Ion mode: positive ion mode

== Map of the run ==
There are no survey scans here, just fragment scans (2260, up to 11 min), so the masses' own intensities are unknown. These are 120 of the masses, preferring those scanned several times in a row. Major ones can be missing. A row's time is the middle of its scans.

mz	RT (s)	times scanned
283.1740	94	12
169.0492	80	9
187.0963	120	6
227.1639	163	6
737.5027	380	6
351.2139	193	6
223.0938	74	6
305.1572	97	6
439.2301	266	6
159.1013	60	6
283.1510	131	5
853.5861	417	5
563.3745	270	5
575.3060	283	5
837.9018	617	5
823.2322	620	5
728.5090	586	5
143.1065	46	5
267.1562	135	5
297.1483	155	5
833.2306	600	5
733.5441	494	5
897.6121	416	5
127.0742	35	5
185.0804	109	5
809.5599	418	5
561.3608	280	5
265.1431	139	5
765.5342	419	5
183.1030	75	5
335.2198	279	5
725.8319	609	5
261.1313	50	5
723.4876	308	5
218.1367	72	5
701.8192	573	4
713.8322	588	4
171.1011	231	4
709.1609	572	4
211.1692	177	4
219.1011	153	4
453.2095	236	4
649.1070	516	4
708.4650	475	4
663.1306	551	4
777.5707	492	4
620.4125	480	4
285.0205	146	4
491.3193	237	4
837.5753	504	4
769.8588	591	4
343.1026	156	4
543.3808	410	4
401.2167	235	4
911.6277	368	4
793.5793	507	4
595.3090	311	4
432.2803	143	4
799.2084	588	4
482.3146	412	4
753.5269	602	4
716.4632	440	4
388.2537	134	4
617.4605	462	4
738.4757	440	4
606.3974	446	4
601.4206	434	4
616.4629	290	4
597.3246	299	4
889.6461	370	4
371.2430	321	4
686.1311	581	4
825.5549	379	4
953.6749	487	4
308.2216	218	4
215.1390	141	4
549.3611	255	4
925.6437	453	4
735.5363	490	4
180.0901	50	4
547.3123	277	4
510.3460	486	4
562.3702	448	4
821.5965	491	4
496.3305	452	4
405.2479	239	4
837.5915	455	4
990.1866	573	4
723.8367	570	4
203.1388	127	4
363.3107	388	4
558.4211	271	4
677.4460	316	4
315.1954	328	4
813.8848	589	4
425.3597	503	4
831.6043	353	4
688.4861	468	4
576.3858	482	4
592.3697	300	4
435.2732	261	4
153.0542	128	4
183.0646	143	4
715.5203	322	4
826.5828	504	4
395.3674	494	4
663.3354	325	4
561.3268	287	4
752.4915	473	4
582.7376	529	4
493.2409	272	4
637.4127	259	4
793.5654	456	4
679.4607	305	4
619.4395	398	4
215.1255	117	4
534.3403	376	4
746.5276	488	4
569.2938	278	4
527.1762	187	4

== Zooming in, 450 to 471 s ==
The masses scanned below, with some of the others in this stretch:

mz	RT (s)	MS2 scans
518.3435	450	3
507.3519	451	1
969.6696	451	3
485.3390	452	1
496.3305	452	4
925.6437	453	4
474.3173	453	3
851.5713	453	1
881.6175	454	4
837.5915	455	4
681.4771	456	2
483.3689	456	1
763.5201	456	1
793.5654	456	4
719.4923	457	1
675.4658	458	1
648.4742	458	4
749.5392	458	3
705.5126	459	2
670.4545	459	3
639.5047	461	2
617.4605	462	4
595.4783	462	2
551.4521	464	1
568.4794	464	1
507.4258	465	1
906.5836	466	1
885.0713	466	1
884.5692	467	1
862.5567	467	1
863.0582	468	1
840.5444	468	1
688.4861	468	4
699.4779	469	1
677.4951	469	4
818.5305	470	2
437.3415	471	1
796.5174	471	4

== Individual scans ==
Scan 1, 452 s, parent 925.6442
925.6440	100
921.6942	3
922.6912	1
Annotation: Ion formula probably C46H94NaO16+. This ion alone may not settle the call.

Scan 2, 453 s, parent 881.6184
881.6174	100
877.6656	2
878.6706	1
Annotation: Ion formula probably C44H90NaO15+. This ion alone may not settle the call.

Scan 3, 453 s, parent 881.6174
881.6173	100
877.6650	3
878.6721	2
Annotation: Ion formula probably C44H90NaO15+. This ion alone may not settle the call.

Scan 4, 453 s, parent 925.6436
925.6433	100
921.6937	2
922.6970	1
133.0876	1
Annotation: Ion formula probably C46H94NaO16+. This ion alone may not settle the call.

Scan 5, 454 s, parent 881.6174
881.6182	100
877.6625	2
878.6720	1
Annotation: Ion formula probably C44H90NaO15+. This ion alone may not settle the call.

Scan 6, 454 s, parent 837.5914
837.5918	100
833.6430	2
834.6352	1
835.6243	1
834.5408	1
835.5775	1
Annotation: Ion formula probably C42H86NaO14+. This ion alone may not settle the call.

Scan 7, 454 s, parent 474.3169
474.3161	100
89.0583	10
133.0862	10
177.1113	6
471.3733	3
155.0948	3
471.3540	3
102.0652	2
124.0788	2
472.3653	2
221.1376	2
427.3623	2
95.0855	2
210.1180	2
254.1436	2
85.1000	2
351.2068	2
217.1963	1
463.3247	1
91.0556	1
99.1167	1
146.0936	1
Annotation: By mass alone: 133.0862 C6H13O3+, 99.1167 C7H15+, 95.0855 C7H11+. No formula scored well. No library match.

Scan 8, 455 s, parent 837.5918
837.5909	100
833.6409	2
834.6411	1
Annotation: Ion formula probably C42H86NaO14+. This ion alone may not settle the call.

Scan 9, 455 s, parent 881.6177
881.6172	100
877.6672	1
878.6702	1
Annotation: Ion formula probably C44H90NaO15+. This ion alone may not settle the call.

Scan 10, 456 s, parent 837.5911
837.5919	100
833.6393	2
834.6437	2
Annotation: Ion formula probably C42H86NaO14+. This ion alone may not settle the call.

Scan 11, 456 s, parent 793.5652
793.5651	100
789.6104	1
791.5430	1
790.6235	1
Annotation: Ion formula probably C40H82NaO13+. This ion alone may not settle the call.

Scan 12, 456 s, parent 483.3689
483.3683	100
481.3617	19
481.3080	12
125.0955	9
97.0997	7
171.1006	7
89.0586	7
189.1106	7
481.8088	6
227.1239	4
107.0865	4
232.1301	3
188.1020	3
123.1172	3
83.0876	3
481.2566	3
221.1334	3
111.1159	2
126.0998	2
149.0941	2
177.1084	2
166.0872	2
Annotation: Ion formula probably C28H51O6+. A better scan would help confirm this.

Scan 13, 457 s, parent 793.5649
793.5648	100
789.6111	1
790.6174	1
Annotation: Ion formula probably C40H82NaO13+. This ion alone may not settle the call.

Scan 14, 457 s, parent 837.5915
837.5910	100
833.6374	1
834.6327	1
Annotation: Ion formula probably C42H86NaO14+. This ion alone may not settle the call.

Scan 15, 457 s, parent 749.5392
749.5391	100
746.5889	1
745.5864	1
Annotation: Ion formula probably C38H78NaO12+. This ion alone may not settle the call.

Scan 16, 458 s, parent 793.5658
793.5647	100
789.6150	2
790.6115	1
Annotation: Ion formula probably C40H82NaO13+. This ion alone may not settle the call.

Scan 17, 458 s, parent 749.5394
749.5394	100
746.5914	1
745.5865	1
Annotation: Ion formula probably C38H78NaO12+. This ion alone may not settle the call.

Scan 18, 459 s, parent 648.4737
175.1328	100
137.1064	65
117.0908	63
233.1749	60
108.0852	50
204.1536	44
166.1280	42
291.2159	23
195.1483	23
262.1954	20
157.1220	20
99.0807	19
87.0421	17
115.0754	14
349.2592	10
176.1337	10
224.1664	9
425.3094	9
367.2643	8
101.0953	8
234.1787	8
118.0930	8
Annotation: By mass alone: 157.1220 C9H17O2+, 137.1064 C8H13N2+, 117.0908 C6H13O2+, 115.0754 C6H11O2+, 99.0807 C6H11O+. No formula scored well. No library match.

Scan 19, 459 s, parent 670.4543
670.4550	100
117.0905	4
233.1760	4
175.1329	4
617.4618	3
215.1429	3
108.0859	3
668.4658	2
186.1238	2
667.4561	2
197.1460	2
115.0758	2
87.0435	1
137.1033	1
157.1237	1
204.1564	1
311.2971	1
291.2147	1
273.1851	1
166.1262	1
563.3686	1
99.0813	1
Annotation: By mass alone: 115.0758 C6H11O2+, 87.0435 C4H7O2+. No formula scored well. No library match.

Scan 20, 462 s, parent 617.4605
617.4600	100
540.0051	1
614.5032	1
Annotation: The ion is C32H66NaO9+. This ion alone may not settle the call.

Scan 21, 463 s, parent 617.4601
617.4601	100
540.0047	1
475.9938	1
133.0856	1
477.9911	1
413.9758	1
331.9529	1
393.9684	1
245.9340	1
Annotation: The ion is C32H66NaO9+. This ion alone may not settle the call.

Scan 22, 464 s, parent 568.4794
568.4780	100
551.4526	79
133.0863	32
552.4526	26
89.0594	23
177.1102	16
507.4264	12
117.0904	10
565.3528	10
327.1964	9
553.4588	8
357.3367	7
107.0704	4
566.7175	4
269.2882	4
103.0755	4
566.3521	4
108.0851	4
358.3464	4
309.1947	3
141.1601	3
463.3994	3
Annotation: [M+NH4]+ of C30H62O8; a weak lead is CCCCCCCCCCCCCCCCOCCOCCOCCOCCOCCOCCOCCO or something close to it. Class: Organooxygen compounds.
Annotated peaks:
- m/z 103.0755 C5H11O2+
- m/z 107.0704 C4H11O3+
- m/z 117.0904 C6H13O2+
- m/z 463.3994 C26H55O6+
- m/z 507.4264 C28H59O7+
- m/z 551.4526 C30H63O8+
- m/z 568.4780 precursor

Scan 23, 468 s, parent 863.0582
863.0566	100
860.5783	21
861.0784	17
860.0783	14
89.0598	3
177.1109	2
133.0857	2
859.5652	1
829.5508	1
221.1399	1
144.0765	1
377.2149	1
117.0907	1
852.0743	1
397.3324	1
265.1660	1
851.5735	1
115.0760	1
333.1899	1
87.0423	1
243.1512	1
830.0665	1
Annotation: By mass alone: 144.0765 C5H10N3O2+, 133.0857 C6H13O3+, 89.0598 C4H9O2+. No formula scored well. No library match.

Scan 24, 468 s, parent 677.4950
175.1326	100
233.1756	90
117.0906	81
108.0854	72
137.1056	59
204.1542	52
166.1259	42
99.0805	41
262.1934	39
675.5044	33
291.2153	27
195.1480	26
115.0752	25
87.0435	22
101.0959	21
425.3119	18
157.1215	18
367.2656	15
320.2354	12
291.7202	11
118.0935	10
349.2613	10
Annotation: By mass alone: 117.0906 C6H13O2+, 115.0752 C6H11O2+, 101.0959 C6H13O+, 99.0805 C6H11O+, 87.0435 C4H7O2+. No formula scored well. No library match.

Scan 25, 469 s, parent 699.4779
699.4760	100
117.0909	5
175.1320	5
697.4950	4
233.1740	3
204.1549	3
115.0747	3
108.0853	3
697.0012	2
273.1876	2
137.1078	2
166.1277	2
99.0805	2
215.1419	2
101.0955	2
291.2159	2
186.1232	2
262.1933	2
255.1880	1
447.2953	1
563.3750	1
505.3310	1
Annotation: By mass alone: 137.1078 C8H13N2+, 117.0909 C6H13O2+, 99.0805 C6H11O+. No formula scored well. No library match.

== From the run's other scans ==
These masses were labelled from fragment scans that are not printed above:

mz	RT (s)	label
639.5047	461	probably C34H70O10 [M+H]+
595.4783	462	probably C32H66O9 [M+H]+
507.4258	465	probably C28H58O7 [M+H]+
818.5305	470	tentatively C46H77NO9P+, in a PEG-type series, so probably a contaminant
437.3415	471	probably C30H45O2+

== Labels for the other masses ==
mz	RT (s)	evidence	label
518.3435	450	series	likely a PEG-type polymer or detergent, one of a series 44.026 Da apart in neutral mass
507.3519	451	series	likely a PEG-type polymer or detergent, one of a series 44.026 Da apart in neutral mass
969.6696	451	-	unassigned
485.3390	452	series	likely a PEG-type polymer or detergent, one of a series 44.026 Da apart in neutral mass
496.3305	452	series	likely a PEG-type polymer or detergent, one of a series 44.026 Da apart in neutral mass
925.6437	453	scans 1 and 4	tentatively C46H94NaO16+
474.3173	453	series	likely a PEG-type polymer or detergent, one of a series 44.026 Da apart in neutral mass
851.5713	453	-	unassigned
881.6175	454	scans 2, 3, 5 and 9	tentatively C44H90NaO15+
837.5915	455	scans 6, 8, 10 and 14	tentatively C42H86NaO14+
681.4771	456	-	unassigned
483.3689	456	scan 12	tentatively C28H51O6+
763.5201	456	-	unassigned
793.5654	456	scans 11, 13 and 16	tentatively C40H82NaO13+
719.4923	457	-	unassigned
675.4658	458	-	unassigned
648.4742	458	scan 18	unassigned
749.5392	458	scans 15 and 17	tentatively C38H78NaO12+
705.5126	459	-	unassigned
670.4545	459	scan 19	unassigned
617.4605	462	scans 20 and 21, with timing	probably [M+Na]+ of the molecule that gives 595.4783 (C32H66O9)
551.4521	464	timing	probably [M+H]+ of the molecule that gives 568.4794 (tentatively CCCCCCCCCCCCCCCCOCCOCCOCCOCCOCCOCCOCCO or an isomer), usually a lab contaminant
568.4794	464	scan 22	tentatively CCCCCCCCCCCCCCCCOCCOCCOCCOCCOCCOCCOCCO or an isomer, C30H62O8 [M+NH4]+, usually a lab contaminant
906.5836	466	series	likely a PEG-type polymer or detergent, one of a series 44.026 Da apart in neutral mass
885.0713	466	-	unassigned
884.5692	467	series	likely a PEG-type polymer or detergent, one of a series 44.026 Da apart in neutral mass
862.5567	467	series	likely a PEG-type polymer or detergent, one of a series 44.026 Da apart in neutral mass
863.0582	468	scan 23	unassigned
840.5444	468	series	likely a PEG-type polymer or detergent, one of a series 44.026 Da apart in neutral mass
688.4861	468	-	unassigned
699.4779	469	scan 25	unassigned
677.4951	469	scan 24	unassigned
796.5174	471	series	likely a PEG-type polymer or detergent, one of a series 44.026 Da apart in neutral mass

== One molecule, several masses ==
- At 462 s, 2 masses probably come from one molecule, C32H66O9: 595.4783 [M+H]+ and 617.4605 [M+Na]+.
- At 464 s, 2 masses probably come from one molecule, tentatively CCCCCCCCCCCCCCCCOCCOCCOCCOCCOCCOCCOCCO or an isomer (C30H62O8), usually a lab contaminant: 568.4794 [M+NH4]+ and 551.4521 [M+H]+.